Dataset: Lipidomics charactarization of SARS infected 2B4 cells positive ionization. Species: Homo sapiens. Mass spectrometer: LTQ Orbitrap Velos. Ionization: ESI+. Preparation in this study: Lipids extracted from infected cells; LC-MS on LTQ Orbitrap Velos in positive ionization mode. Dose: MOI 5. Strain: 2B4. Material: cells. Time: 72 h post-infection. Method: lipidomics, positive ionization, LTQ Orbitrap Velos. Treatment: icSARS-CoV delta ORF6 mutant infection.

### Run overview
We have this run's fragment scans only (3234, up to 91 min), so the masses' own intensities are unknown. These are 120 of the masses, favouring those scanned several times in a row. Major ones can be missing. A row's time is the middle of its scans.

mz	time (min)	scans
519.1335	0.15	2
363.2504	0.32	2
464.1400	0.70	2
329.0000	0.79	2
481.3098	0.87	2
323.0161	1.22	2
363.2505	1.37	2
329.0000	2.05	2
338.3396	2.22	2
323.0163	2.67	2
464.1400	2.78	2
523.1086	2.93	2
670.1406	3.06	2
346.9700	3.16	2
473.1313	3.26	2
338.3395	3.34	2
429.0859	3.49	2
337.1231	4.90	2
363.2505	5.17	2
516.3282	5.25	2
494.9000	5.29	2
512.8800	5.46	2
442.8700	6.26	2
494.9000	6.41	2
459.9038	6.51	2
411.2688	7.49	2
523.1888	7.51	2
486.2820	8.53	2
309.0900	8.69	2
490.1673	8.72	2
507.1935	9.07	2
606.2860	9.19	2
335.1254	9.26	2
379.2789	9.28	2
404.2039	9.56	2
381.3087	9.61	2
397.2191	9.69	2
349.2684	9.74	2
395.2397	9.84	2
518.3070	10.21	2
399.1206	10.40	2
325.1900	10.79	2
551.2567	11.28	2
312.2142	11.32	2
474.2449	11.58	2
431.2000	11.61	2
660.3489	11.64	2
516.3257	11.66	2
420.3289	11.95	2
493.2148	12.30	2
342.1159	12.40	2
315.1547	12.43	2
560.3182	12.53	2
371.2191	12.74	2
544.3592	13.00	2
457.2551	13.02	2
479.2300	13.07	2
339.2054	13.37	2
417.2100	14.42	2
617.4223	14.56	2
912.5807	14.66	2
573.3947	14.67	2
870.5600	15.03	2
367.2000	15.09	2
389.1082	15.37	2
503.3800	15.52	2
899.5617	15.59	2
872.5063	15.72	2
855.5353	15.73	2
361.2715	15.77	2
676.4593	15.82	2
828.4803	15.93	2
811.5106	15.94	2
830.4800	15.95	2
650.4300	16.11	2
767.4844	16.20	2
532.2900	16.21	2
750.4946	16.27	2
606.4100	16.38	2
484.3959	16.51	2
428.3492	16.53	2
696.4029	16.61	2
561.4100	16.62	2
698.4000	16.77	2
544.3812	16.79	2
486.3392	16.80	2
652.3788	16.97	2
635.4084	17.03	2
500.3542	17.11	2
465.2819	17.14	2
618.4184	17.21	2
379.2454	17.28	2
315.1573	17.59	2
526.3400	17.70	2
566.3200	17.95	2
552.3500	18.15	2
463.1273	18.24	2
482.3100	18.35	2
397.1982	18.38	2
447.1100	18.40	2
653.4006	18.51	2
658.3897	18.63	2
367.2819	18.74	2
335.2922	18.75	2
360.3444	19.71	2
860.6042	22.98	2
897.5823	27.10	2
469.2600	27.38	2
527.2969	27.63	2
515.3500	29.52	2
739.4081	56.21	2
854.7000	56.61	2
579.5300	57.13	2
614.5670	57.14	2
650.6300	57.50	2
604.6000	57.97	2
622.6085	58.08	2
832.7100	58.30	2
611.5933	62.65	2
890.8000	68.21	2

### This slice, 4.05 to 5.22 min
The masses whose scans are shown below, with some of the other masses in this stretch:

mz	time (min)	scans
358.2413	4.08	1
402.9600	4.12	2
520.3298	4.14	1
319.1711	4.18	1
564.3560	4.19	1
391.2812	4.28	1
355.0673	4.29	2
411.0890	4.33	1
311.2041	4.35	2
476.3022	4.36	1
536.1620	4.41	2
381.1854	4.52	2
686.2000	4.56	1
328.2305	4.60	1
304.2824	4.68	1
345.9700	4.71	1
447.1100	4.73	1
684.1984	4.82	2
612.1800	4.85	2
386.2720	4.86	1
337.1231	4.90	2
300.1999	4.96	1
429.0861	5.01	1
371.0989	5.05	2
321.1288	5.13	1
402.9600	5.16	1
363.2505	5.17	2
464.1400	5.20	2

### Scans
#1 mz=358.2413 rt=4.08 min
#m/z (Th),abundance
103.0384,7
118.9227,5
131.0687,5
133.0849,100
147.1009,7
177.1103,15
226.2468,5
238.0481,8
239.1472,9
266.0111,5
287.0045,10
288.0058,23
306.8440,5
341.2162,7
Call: Tentatively COCCOCCOCCOCCOCCOCCOCCO (C15H32O8, [M+NH4]+).
Fragment ions: 341.2162 C15H33O8+ (NH3 lost) | 239.1472 C10H23O6+ | 177.1103 C8H17O4+ | 147.1009 C7H15O3+ | 133.0849 C6H13O3+ | 131.0687 C6H11O3+ | 103.0384 C4H7O3+
Ranked candidates for C15H32O8 [M+NH4]+: COCCOCCOCCOCCOCCOCCOCCO 0.60 | not listed 0.40

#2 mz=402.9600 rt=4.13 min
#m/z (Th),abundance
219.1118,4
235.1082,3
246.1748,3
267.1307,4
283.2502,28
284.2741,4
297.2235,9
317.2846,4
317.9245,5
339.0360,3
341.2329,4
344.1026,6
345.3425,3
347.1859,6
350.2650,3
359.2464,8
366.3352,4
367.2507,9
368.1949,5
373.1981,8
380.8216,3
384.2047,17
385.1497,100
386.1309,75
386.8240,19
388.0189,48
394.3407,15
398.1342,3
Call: Likely inorganic or metal-containing ion. A better scan would help confirm this.

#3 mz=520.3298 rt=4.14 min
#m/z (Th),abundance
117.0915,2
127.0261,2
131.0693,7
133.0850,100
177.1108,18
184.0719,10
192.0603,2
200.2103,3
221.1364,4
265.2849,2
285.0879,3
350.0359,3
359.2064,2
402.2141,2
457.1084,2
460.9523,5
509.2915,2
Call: Likely undecaethylene glycol, OCCOCCOCCOCCOCCOCCOCCOCCOCCOCCOCCO (C22H46O12, [M+NH4]+). Class: Organooxygen compounds.
Fragment ions: 177.1108 C8H17O4+ (*CCOCCOCCOCCO) | 133.0850 C6H13O3+ (*CCOCCOCCO) | 131.0693 C6H11O3+
Ranked candidates for C22H46O12 [M+NH4]+: undecaethylene glycol, OCCOCCOCCOCCOCCOCCOCCOCCOCCOCCOCCO 0.85 | not listed 0.15

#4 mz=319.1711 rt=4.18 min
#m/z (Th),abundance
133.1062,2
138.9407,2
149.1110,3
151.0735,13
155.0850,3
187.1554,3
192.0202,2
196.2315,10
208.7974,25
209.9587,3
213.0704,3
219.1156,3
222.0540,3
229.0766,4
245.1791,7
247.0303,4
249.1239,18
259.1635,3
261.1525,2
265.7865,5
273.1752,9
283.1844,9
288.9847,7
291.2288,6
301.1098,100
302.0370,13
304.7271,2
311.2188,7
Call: Best ion formula, uncertain: C13H28NaO7+. Another ion of the same compound would help confirm this. Some main peaks are unassigned, so the spectrum may be mixed.

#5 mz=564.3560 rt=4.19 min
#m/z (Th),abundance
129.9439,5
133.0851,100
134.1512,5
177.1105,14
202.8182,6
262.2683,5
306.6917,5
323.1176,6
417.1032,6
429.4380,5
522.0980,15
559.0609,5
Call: Likely dodecaethylene glycol, OCCOCCOCCOCCOCCOCCOCCOCCOCCOCCOCCOCCO (C24H50O13, [M+NH4]+). Class: Organooxygen compounds.
Fragment ions: 177.1105 C8H17O4+ (*CCOCCOCCOCCO) | 133.0851 C6H13O3+ (*CCOCCOCCO)
Ranked candidates for C24H50O13 [M+NH4]+: dodecaethylene glycol, OCCOCCOCCOCCOCCOCCOCCOCCOCCOCCOCCOCCO 0.81 | not listed 0.19

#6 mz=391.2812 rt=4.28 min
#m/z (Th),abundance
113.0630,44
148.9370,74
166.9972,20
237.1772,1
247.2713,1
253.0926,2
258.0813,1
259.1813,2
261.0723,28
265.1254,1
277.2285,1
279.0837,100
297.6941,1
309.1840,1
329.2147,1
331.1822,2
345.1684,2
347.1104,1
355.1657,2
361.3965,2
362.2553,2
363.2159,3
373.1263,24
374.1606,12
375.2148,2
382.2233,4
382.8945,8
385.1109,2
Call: Best ion formula, uncertain: C24H39O4+. A better scan would help confirm this. Some main peaks are unassigned, so the spectrum may be mixed.

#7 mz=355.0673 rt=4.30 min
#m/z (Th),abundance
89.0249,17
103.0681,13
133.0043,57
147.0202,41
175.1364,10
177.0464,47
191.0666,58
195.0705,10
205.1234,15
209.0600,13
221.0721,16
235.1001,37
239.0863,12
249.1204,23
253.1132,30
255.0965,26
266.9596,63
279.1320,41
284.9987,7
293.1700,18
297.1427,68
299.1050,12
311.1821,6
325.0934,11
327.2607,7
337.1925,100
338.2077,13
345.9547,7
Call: Likely siloxane background ion. A better scan would help confirm this.

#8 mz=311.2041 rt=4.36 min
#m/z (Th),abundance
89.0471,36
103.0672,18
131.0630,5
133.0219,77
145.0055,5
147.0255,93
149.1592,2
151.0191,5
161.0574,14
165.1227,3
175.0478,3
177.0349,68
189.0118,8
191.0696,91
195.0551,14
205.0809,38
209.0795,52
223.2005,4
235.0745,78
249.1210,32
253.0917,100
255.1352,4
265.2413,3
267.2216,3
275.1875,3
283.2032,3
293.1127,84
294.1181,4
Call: Best ion formula, uncertain: C14H31O7+. A better scan would help confirm this. Some main peaks are unassigned, so the spectrum may be mixed.

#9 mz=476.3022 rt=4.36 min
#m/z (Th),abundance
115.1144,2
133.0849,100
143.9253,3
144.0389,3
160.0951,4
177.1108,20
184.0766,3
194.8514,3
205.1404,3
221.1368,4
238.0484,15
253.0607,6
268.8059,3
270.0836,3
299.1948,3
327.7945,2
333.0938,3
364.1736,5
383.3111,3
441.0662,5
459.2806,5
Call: Tentatively decaethylene glycol, OCCOCCOCCOCCOCCOCCOCCOCCOCCOCCO (C20H42O11, [M+NH4]+). Class: Organooxygen compounds.
Fragment ions: 459.2806 C20H43O11+ (NH3 lost) | 177.1108 C8H17O4+ | 160.0951 C7H14NO3+ | 133.0849 C6H13O3+
Ranked candidates for C20H42O11 [M+NH4]+: decaethylene glycol, OCCOCCOCCOCCOCCOCCOCCOCCOCCOCCO 0.58 | not listed 0.42

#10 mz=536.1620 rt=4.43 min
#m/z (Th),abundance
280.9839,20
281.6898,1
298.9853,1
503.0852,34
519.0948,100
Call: Likely siloxane background ion. A better scan would help confirm this.

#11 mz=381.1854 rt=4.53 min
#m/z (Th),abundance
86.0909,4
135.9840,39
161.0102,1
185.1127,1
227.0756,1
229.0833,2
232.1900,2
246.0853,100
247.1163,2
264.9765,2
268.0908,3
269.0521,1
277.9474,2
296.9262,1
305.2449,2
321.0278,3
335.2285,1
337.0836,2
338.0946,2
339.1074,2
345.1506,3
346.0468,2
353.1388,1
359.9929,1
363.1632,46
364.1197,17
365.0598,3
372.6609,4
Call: Composition C16H25N6O5+; not identified further. A better scan would help confirm this. Some main peaks are unassigned, so the spectrum may be mixed.

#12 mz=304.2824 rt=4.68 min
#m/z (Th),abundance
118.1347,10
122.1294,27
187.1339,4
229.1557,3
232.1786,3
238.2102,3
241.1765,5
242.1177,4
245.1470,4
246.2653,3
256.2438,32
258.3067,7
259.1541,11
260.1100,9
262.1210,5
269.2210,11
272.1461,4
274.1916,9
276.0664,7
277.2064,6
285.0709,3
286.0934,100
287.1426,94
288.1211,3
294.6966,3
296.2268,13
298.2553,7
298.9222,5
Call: Best ion formula, uncertain: C17H38NO3+. A better scan would help confirm this. Some main peaks are unassigned, so the spectrum may be mixed.

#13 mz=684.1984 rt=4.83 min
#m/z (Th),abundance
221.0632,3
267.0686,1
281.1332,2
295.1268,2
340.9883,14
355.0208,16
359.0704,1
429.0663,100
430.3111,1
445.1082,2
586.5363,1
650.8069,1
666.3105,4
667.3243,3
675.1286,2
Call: Likely siloxane background ion. A better scan would help confirm this.

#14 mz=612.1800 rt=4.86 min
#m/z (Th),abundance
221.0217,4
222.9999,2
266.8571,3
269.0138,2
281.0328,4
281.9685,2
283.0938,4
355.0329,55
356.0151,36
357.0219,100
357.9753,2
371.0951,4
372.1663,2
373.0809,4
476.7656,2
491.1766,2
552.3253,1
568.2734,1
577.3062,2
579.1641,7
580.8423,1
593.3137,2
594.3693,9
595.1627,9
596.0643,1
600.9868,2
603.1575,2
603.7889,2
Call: Likely siloxane background ion. A better scan would help confirm this.

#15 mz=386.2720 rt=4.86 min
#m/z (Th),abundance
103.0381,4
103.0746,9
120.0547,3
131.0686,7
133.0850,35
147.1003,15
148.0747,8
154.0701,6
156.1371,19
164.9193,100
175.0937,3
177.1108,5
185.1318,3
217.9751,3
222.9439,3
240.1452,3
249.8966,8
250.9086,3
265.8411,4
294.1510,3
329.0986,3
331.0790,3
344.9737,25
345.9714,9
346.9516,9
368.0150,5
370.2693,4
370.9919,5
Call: Best ion formula, uncertain: C17H40NO8+. Some main peaks are unassigned, so the spectrum may be mixed.

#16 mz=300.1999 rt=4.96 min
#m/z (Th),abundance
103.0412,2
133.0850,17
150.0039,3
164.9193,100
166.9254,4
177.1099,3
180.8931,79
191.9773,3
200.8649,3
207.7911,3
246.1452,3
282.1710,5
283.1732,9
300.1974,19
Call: Composition C12H30NO7+; not identified further. Some main peaks are unassigned, so the spectrum may be mixed.

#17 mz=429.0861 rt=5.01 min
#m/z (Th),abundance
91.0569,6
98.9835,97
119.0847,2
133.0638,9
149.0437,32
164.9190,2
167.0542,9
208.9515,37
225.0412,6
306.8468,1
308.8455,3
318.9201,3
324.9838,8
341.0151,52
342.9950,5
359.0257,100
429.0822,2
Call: Likely siloxane background ion.

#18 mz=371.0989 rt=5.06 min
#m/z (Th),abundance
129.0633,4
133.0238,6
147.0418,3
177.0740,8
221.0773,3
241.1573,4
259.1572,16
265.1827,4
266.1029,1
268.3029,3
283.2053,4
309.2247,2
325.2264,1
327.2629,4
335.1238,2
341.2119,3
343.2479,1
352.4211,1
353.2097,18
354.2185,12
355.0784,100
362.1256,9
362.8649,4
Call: Likely siloxane background ion. A better scan would help confirm this.

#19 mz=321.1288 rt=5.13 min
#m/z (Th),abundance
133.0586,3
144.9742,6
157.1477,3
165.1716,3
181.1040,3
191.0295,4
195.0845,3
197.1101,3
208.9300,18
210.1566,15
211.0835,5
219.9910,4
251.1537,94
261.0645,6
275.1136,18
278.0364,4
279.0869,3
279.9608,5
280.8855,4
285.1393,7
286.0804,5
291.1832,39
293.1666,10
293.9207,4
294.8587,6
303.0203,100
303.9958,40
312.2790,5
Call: Best ion formula, uncertain: C15H22NaO6+. A better scan would help confirm this. Some main peaks are unassigned, so the spectrum may be mixed.

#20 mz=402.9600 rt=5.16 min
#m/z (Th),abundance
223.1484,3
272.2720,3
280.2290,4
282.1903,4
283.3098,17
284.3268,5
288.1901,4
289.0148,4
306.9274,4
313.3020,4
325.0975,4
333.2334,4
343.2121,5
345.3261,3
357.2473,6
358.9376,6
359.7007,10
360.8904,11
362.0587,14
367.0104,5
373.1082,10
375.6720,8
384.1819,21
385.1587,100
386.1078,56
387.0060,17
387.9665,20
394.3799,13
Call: Likely inorganic or metal-containing ion. A better scan would help confirm this.

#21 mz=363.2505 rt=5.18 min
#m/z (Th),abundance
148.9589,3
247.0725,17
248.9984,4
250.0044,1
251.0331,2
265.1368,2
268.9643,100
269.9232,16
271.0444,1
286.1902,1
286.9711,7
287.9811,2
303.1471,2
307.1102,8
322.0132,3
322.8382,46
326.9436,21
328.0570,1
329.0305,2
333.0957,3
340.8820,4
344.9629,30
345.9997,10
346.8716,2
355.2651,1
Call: Best ion formula, uncertain: C22H35O4+. A better scan would help confirm this. Some main peaks are unassigned, so the spectrum may be mixed.

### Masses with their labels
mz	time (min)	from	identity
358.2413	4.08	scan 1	tentatively COCCOCCOCCOCCOCCOCCOCCO, C15H32O8 [M+NH4]+, usually a lab contaminant
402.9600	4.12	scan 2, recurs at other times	probably an inorganic or metal-containing ion (perhaps background, or a peak's tail)
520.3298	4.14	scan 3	likely undecaethylene glycol, C22H46O12 [M+NH4]+, usually a lab contaminant
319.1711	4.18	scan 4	tentatively C13H28NaO7+ (the spectrum may be mixed)
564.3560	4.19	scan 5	likely dodecaethylene glycol, C24H50O13 [M+NH4]+, usually a lab contaminant
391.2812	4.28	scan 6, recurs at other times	tentatively C24H39O4+ (the spectrum may be mixed) (perhaps background, or a peak's tail)
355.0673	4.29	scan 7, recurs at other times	probably a siloxane background ion (perhaps background, or a peak's tail)
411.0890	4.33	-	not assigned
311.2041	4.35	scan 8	tentatively C14H31O7+ (the spectrum may be mixed)
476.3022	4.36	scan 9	tentatively decaethylene glycol, C20H42O11 [M+NH4]+, usually a lab contaminant
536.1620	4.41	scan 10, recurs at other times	probably a siloxane background ion (perhaps background, or a peak's tail)
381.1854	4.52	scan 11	probably C16H25N6O5+ (the spectrum may be mixed)
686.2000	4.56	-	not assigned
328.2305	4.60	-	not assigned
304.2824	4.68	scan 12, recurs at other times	tentatively C17H38NO3+ (the spectrum may be mixed) (perhaps background, or a peak's tail)
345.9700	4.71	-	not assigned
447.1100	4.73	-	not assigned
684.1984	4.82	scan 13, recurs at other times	probably a siloxane background ion (perhaps background, or a peak's tail)
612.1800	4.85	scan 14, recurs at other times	probably a siloxane background ion (perhaps background, or a peak's tail)
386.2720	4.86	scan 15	tentatively C17H40NO8+ (the spectrum may be mixed)
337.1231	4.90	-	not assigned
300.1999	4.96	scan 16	probably C12H30NO7+ (the spectrum may be mixed)
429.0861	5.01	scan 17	probably a siloxane background ion
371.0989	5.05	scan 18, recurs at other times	probably a siloxane background ion (perhaps background, or a peak's tail)
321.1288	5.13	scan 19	tentatively C15H22NaO6+ (the spectrum may be mixed)
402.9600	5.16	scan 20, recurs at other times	probably an inorganic or metal-containing ion (perhaps background, or a peak's tail)
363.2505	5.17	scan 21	tentatively C22H35O4+ (the spectrum may be mixed)
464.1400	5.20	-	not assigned